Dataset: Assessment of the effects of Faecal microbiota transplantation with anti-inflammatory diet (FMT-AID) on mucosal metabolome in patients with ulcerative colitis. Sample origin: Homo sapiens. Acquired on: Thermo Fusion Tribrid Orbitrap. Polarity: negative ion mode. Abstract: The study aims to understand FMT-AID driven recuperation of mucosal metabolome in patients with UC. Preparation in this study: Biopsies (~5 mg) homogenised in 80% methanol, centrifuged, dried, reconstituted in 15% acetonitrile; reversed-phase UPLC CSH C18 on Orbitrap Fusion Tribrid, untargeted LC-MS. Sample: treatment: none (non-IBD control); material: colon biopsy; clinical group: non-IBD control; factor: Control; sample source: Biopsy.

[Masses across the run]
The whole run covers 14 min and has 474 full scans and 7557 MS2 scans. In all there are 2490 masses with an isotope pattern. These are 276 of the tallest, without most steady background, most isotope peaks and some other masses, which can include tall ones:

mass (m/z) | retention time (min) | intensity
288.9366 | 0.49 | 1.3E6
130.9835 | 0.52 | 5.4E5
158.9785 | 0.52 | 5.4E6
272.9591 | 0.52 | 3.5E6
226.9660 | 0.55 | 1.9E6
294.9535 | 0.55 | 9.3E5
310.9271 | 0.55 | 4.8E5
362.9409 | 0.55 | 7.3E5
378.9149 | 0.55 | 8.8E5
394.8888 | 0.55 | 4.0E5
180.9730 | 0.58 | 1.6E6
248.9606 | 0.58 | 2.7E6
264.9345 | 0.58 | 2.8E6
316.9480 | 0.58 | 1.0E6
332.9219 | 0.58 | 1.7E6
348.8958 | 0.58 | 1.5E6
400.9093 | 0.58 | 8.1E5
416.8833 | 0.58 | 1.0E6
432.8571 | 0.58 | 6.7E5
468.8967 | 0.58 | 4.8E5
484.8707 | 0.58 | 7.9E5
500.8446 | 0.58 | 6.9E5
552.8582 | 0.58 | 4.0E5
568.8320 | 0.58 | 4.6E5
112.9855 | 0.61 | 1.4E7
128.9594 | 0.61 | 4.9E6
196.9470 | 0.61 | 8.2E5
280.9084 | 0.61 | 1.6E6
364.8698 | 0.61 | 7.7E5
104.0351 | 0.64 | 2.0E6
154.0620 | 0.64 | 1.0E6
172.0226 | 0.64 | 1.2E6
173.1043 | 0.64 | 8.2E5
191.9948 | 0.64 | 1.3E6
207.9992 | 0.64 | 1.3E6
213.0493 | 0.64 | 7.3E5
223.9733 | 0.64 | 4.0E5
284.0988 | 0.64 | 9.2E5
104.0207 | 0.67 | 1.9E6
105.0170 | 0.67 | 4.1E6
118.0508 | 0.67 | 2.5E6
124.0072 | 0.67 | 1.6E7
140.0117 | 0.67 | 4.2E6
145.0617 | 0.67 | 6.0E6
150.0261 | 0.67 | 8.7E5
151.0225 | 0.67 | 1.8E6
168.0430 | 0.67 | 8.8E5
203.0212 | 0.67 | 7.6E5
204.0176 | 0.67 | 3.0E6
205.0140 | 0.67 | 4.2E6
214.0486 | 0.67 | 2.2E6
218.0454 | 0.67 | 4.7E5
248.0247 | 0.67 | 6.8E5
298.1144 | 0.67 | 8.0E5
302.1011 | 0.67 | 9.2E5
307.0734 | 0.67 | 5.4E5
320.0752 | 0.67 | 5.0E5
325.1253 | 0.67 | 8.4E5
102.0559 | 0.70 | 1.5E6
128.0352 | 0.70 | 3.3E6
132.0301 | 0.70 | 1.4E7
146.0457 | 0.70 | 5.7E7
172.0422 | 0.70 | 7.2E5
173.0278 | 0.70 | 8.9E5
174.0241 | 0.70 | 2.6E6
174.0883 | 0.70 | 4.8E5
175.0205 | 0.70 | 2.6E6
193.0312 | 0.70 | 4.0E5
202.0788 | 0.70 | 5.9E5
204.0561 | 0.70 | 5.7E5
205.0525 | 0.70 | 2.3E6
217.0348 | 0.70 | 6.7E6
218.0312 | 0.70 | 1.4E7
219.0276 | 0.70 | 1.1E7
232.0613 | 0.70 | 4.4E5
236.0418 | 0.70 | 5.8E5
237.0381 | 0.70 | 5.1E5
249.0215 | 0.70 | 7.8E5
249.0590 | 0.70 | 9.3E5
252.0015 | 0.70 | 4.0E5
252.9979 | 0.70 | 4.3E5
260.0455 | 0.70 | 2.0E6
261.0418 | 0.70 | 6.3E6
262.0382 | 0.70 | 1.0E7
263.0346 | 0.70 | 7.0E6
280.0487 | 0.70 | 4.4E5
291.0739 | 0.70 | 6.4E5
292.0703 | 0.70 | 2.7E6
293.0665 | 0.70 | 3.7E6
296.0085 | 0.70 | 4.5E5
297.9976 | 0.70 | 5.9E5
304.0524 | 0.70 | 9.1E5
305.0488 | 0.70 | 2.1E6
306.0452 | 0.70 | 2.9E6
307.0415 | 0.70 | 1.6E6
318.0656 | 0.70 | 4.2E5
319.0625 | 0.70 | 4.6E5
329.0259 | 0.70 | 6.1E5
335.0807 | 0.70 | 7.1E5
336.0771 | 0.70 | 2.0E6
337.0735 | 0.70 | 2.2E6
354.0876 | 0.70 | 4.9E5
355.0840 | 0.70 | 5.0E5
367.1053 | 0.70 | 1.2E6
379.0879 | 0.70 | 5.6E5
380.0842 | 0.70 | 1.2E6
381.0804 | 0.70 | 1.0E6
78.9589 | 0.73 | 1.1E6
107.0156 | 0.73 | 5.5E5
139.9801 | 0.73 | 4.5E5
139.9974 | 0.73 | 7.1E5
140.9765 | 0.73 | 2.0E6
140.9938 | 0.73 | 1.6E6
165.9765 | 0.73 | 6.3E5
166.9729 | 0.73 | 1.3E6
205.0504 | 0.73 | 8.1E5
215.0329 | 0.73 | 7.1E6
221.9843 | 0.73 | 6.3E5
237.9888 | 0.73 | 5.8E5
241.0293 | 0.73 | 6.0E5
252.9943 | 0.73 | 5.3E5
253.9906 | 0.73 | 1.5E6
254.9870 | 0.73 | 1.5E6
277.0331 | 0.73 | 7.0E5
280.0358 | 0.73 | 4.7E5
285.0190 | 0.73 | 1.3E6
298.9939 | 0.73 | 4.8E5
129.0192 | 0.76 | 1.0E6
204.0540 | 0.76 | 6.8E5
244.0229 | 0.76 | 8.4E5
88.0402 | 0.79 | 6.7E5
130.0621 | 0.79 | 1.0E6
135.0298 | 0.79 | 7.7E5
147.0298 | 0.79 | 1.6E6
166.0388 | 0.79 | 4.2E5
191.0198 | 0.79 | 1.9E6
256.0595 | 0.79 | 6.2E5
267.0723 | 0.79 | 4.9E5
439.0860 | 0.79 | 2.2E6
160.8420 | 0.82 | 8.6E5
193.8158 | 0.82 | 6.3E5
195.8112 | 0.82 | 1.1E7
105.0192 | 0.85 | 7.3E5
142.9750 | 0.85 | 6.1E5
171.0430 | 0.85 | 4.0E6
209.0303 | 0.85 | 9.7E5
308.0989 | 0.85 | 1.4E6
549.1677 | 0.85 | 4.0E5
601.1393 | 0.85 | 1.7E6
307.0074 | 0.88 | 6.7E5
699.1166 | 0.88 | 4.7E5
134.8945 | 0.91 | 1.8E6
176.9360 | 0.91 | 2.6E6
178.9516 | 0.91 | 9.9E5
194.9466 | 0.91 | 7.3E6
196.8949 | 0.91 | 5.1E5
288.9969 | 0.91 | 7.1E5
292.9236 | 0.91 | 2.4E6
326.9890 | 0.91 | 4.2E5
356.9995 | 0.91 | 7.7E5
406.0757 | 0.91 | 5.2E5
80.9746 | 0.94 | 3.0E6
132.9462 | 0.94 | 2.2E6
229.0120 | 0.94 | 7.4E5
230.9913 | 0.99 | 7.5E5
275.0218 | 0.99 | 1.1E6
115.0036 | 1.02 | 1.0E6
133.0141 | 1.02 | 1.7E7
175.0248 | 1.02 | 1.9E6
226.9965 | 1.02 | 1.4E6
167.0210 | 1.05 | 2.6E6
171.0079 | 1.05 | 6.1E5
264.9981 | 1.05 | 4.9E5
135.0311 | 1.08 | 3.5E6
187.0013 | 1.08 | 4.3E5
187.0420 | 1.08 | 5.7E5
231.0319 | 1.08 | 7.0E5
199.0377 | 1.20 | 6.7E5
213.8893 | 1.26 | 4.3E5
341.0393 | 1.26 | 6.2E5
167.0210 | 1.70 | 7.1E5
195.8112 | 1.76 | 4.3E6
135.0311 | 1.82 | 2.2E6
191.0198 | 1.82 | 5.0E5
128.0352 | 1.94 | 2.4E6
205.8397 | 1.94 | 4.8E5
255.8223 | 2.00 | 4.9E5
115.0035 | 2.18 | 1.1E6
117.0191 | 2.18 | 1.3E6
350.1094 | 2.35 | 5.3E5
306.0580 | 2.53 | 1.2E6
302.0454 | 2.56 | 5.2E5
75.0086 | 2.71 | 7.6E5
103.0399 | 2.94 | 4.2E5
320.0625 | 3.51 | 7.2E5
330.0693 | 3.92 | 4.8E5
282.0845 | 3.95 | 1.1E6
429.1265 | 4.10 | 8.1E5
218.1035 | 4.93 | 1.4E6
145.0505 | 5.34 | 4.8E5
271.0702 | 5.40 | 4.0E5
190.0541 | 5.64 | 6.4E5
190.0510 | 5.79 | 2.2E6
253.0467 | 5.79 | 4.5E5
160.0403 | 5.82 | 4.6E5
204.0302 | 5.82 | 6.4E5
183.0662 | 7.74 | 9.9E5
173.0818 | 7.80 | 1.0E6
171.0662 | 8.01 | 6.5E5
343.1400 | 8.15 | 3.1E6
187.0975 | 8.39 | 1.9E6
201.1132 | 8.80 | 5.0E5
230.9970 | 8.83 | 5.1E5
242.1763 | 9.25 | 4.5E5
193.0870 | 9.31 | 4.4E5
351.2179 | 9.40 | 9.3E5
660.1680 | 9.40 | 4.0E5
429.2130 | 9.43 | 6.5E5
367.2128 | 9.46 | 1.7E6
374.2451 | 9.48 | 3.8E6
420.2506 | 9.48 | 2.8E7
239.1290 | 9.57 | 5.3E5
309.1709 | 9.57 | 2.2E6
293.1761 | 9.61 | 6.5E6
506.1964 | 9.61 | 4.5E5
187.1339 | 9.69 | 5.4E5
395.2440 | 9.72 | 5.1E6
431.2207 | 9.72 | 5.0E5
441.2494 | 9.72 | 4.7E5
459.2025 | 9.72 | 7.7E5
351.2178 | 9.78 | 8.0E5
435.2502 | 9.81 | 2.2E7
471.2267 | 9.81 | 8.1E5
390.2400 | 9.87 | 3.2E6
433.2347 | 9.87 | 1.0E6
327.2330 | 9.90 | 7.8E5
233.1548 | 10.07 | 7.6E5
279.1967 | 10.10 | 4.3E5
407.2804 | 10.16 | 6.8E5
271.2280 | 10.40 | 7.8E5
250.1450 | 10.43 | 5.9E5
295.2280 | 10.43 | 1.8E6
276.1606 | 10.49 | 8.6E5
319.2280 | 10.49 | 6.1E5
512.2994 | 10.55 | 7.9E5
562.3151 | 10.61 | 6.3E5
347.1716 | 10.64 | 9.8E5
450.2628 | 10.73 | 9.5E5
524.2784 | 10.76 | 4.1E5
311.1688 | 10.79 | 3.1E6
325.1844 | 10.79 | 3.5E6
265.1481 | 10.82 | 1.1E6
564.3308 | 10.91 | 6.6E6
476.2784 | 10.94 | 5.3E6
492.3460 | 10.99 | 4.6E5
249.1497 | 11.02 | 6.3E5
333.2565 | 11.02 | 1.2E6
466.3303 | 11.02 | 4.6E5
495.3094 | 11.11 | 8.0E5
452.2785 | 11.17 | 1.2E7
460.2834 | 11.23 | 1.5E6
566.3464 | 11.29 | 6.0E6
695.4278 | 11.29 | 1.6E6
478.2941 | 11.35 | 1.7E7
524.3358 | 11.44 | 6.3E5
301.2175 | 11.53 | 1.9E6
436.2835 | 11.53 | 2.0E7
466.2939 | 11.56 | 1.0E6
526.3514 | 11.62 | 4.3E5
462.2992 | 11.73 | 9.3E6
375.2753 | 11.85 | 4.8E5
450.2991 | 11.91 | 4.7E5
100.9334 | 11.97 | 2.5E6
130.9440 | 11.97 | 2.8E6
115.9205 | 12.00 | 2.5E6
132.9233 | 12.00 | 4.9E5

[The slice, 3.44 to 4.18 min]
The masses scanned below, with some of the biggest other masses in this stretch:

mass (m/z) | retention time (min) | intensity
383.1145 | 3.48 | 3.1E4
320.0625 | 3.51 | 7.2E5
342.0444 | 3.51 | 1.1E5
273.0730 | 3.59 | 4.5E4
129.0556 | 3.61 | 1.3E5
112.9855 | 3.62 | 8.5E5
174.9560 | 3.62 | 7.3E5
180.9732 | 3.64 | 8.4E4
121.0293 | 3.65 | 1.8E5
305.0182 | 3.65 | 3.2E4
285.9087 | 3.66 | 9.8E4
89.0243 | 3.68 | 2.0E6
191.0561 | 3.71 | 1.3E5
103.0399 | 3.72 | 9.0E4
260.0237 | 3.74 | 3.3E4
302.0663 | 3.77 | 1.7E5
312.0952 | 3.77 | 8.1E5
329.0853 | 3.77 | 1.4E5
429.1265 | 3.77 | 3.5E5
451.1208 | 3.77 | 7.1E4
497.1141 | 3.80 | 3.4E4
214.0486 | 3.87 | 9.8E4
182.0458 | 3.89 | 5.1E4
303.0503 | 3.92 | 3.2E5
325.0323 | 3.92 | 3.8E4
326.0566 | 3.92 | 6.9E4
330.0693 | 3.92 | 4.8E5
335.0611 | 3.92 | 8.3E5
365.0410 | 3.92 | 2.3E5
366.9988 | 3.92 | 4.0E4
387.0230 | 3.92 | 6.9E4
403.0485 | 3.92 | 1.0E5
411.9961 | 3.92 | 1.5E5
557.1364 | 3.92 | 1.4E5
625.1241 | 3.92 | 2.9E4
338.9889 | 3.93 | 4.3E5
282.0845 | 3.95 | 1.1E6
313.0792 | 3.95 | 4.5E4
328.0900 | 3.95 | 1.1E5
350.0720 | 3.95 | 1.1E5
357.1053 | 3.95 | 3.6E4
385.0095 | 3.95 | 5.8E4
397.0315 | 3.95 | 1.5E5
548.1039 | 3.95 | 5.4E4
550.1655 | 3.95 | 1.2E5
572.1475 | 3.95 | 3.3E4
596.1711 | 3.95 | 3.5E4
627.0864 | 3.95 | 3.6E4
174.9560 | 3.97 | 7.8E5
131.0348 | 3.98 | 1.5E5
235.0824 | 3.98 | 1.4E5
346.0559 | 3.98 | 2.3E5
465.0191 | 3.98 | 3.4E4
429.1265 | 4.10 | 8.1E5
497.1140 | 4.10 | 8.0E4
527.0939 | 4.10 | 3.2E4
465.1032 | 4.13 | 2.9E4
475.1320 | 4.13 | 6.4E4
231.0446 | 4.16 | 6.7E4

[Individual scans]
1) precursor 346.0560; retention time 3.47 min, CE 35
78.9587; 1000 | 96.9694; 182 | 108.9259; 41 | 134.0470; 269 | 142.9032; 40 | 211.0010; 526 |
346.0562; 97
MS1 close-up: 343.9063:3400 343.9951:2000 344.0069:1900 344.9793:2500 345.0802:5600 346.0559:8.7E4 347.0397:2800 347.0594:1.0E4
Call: Ion formula C10H13N5O7P-; adduct and structure open.

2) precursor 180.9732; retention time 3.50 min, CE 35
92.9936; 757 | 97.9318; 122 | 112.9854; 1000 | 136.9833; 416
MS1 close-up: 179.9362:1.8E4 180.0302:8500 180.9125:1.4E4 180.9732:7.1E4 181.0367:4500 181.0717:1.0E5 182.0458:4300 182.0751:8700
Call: Tentatively Trifluoroacetic acid, O=C(O)C(F)(F)F (C2HF3O2, [M-H+HCOONa]-). This ion alone may not settle the call. The spectrum may be mixed.

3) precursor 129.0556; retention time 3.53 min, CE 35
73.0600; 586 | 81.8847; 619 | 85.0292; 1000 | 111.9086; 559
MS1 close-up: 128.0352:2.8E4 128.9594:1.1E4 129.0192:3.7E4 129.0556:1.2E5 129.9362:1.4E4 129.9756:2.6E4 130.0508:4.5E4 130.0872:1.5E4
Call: Best ion formula, uncertain: C6H9O3-. Much of the strong signal is not assigned to this ion.

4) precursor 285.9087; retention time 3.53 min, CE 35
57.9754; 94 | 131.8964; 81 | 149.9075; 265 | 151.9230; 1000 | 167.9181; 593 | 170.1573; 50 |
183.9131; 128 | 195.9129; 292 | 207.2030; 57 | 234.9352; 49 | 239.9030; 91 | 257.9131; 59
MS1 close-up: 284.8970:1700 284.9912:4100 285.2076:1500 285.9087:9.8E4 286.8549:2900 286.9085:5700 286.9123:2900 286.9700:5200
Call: Reads as inorganic or metal-containing ion.

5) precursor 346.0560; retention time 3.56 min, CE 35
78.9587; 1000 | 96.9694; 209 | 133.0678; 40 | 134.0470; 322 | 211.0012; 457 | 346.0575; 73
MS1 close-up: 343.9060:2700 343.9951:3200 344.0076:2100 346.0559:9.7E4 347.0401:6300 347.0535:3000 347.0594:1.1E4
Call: Ion formula C10H13N5O7P-; adduct and structure open.

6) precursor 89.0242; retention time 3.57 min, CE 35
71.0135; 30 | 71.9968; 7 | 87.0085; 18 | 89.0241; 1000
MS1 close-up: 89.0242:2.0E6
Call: Ion formula C3H5O3-; adduct and structure open.
Structure candidates for C3H6O3 [M-H]-, most likely first: Lactic acid, CC(O)C(=O)O 30% | Dihydroxyacetone, O=C(CO)CO 4% | 1,1-dihydroxypropan-2-one, CC(=O)C(O)O 4% | not listed 62%

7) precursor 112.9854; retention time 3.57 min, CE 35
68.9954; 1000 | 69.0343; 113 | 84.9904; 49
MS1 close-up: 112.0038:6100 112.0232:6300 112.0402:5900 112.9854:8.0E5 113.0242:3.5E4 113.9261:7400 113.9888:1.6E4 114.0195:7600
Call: Likely Trifluoroacetic acid, O=C(O)C(F)(F)F (C2HF3O2, [M-H]-).
Structure candidates for C2HF3O2 [M-H]-, most likely first: Trifluoroacetic acid, O=C(O)C(F)(F)F 81% | not listed 19%

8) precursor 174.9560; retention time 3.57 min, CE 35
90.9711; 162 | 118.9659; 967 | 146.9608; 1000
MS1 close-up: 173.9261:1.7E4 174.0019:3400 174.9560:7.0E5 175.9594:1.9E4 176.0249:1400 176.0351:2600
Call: Probably not a sample metabolite as such: calcium adduct ion, CaC3H3O6-.

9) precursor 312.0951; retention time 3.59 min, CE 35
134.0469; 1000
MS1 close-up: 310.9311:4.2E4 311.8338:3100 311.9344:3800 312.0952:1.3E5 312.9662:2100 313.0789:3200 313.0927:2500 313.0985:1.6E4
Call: Likely formula C10H13N5O4 ([M+HCOO]-, ion C11H14N5O6-).
Structure candidates for C10H13N5O4 [M+HCOO]-, most likely first: Adenosine, Nc1ncnc2c1ncn2C1OC(CO)C(O)C1O 16% | not listed 84%

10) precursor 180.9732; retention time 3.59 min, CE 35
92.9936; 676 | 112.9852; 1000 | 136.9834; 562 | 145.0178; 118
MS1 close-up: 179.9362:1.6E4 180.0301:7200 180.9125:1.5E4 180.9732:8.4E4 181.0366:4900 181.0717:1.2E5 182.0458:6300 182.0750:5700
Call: Likely Trifluoroacetic acid, O=C(O)C(F)(F)F (C2HF3O2, [M-H+HCOONa]-). This ion alone may not settle the call. The spectrum may be mixed.

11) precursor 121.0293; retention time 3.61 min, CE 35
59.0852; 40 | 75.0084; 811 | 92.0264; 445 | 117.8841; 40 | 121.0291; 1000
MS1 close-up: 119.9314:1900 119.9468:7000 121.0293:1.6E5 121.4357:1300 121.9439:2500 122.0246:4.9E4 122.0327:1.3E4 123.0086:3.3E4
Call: Ion formula C7H5O2-; adduct and structure open. This scan alone may not settle the call.

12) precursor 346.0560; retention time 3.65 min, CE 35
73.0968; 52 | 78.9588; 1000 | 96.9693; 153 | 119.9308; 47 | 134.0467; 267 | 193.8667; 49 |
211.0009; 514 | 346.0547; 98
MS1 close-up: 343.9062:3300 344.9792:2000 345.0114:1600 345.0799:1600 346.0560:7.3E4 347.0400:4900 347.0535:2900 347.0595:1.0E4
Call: Ion formula C10H13N5O7P-; adduct and structure open.

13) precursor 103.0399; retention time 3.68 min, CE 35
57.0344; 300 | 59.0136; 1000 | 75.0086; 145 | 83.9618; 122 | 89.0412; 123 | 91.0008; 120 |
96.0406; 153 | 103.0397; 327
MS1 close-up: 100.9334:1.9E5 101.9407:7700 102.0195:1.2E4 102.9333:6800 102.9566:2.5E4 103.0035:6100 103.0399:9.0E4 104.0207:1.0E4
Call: Ion formula C4H7O3-; adduct and structure open.

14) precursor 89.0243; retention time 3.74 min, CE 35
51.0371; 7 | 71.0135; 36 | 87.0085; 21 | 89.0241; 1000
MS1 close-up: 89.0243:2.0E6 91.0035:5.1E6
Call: Ion formula C3H5O3-; adduct and structure open.
Structure candidates for C3H6O3 [M-H]-, most likely first: Dihydroxyacetone, O=C(CO)CO 36% | Lactic acid, CC(O)C(=O)O 5% | 1,1-dihydroxypropan-2-one, CC(=O)C(O)O 5% | not listed 54%

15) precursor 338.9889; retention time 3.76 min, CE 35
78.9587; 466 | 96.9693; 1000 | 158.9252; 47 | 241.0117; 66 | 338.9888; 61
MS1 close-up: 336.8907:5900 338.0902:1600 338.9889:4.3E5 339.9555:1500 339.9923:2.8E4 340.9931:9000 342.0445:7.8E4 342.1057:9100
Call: Likely formula C6H14O12P2 ([M-H]-, ion C6H13O12P2-). Likely class: Organooxygen compounds.

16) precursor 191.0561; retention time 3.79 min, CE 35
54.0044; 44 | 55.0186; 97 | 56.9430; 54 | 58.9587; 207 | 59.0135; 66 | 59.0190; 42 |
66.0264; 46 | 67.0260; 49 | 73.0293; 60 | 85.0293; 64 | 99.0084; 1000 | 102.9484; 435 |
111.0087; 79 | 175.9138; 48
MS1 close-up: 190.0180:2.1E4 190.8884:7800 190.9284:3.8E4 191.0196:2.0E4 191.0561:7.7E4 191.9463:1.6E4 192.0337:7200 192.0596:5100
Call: Ion formula C7H11O6-; adduct and structure open.

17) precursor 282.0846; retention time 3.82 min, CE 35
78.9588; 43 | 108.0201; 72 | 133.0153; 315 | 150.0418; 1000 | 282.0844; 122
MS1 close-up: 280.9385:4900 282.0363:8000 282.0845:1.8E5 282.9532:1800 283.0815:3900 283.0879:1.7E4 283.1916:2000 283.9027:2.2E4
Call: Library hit: Guanosine; C10H13N5O5; [M-H]-; OCC1OC(n2cnc3c(O)nc(=N)[nH]c32)C(O)C1O. Regioisomers cannot be ruled out by MS2.

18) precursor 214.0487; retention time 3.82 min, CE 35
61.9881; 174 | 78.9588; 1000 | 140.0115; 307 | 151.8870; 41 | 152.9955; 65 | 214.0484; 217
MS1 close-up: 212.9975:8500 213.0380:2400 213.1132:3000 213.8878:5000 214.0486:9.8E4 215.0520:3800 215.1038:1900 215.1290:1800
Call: Ion formula C5H13NO6P-; adduct and structure open. Likely class: Glycerophospholipids.

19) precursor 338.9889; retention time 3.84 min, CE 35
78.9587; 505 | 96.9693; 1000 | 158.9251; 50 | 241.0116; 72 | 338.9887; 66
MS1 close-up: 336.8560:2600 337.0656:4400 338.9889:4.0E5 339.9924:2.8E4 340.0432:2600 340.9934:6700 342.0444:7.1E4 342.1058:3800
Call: Likely formula C6H14O12P2 ([M-H]-, ion C6H13O12P2-). Likely class: Organooxygen compounds.

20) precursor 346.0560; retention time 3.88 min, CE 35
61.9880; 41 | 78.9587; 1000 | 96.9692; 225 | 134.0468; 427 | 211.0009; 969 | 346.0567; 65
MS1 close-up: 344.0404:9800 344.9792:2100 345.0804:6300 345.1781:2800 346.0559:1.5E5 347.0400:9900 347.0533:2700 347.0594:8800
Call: Ion formula C10H13N5O7P-; adduct and structure open.

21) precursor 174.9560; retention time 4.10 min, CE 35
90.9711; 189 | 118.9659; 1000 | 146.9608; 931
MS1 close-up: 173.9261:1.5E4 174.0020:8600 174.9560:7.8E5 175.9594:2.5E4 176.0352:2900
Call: Probably not a sample metabolite as such: calcium adduct ion, CaC3H3O6-.

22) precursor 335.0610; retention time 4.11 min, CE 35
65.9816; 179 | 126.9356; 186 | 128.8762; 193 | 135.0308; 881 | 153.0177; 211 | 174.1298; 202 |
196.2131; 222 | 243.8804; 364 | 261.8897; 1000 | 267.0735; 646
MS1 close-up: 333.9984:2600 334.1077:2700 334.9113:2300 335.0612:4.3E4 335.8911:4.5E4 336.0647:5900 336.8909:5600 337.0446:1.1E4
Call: Ion formula C11H12N4NaO7-; adduct and structure open. This ion alone may not settle the call. Much of the strong signal is not assigned to this ion.

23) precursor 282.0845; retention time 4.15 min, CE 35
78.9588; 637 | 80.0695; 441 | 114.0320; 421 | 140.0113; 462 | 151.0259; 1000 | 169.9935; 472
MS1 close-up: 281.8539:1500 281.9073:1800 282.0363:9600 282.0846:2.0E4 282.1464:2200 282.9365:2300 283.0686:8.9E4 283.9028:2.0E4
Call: [M-H]- of C10H13N5O5; a weak lead is Guanosine, Nc1nc2c(ncn2C2OC(CO)C(O)C2O)c(=O)[nH]1 or something close to it. This scan alone may not settle the call.
Structure candidates for C10H13N5O5 [M-H]-, most likely first: Guanosine, Nc1nc2c(ncn2C2OC(CO)C(O)C2O)c(=O)[nH]1 14% | not listed 86%

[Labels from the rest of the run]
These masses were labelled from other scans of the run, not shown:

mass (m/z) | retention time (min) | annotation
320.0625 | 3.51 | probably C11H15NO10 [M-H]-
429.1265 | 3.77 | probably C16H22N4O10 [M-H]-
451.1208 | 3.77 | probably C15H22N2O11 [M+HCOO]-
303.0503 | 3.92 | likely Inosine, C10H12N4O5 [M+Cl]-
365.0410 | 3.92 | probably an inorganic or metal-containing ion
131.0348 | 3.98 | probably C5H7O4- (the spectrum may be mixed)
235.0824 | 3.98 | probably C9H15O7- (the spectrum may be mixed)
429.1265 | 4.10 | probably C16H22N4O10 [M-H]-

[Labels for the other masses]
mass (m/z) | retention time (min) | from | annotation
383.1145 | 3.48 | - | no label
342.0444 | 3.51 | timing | probably [M+Na-2H]- of the molecule that gives 320.0625 (C11H15NO10)
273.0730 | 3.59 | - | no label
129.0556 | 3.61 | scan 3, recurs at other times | tentatively C6H9O3- (the spectrum may be mixed) (perhaps background, or a peak's tail)
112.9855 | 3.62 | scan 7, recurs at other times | likely Trifluoroacetic acid, C2HF3O2 [M-H]-, usually a lab contaminant (perhaps background, or a peak's tail)
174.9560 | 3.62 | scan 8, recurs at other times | probably a calcium adduct ion (perhaps background, or a peak's tail)
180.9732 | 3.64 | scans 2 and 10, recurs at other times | likely Trifluoroacetic acid, C2HF3O2 [M-H+HCOONa]- (the spectrum may be mixed), usually a lab contaminant (perhaps background, or a peak's tail)
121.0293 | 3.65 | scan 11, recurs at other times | probably C7H5O2- (perhaps background, or a peak's tail)
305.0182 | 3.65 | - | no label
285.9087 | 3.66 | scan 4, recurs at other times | probably an inorganic or metal-containing ion (perhaps background, or a peak's tail)
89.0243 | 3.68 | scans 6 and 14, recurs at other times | C3H5O3- (perhaps background, or a peak's tail)
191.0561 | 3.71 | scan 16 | C7H11O6-
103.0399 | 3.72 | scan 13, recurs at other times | C4H7O3- (perhaps background, or a peak's tail)
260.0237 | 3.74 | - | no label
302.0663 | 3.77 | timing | probably [M+Cl]- of the molecule that gives 312.0952 (C10H13N5O4)
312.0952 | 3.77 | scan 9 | probably C10H13N5O4 [M+HCOO]-
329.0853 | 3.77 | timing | probably [M+NO3]- of the molecule that gives 312.0952 (C10H13N5O4)
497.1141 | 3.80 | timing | probably [M-H+HCOONa]- of the molecule that gives 429.1265 (C16H22N4O10)
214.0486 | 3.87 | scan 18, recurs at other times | C5H13NO6P- (perhaps background, or a peak's tail)
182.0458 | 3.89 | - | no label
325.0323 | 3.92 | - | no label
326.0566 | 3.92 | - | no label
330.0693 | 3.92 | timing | probably [M+NO3]- of the molecule that gives 303.0503 (likely Inosine)
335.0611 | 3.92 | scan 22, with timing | probably [M-H+HCOONa]- of the molecule that gives 303.0503 (likely Inosine)
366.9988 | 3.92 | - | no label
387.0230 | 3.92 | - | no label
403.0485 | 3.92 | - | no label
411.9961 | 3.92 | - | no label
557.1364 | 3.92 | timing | probably [2M+Na-2H]- of the molecule that gives 303.0503 (likely Inosine)
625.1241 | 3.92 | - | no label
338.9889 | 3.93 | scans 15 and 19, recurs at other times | probably C6H14O12P2 [M-H]- (perhaps background, or a peak's tail)
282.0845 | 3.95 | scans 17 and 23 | putatively Guanosine, C10H13N5O5 [M-H]-
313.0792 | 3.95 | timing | probably [M+HCOO]- of the molecule that gives 303.0503 (likely Inosine)
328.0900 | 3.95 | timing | probably [M+HCOO]- of the molecule that gives 282.0845 (putatively Guanosine)
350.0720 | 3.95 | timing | probably [M-H+HCOONa]- of the molecule that gives 282.0845 (putatively Guanosine)
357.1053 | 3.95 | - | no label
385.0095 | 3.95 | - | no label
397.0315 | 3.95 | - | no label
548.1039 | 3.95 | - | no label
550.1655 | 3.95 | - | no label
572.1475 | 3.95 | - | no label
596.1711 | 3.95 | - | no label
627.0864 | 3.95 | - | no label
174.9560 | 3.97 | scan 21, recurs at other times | probably a calcium adduct ion (perhaps background, or a peak's tail)
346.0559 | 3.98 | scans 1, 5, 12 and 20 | C10H13N5O7P-
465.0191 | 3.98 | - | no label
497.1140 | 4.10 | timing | probably [M-H+HCOONa]- of the molecule that gives 429.1265 (C16H22N4O10)
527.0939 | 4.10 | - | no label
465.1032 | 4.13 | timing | probably [M+Cl]- of the molecule that gives 429.1265 (C16H22N4O10)
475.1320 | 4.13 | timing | probably [M+HCOO]- of the molecule that gives 429.1265 (C16H22N4O10)
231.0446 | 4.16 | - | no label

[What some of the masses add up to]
- At 3.51 min, 2 masses probably come from one molecule, C11H15NO10: 320.0625 [M-H]- and 342.0444 [M+Na-2H]-.
- At 3.77 min, 3 masses probably come from one molecule, C10H13N5O4: 312.0952 [M+HCOO]-, 302.0663 [M+Cl]- and 329.0853 [M+NO3]-.
- At 3.77 min, 2 masses probably come from one molecule, C16H22N4O10: 429.1265 [M-H]- and 497.1141 [M-H+HCOONa]-.
- At 3.92 min, 5 masses probably come from one molecule, likely Inosine (C10H12N4O5): 303.0503 [M+Cl]-, 313.0792 [M+HCOO]-, 330.0693 [M+NO3]-, 335.0611 [M-H+HCOONa]- and 557.1364 [2M+Na-2H]-.
- At 3.95 min, 3 masses probably come from one molecule, putatively Guanosine (C10H13N5O5): 282.0845 [M-H]-, 328.0900 [M+HCOO]- and 350.0720 [M-H+HCOONa]-.
- At 4.10 min, 4 masses probably come from one molecule, C16H22N4O10: 429.1265 [M-H]-, 475.1320 [M+HCOO]-, 465.1032 [M+Cl]- and 497.1140 [M-H+HCOONa]-.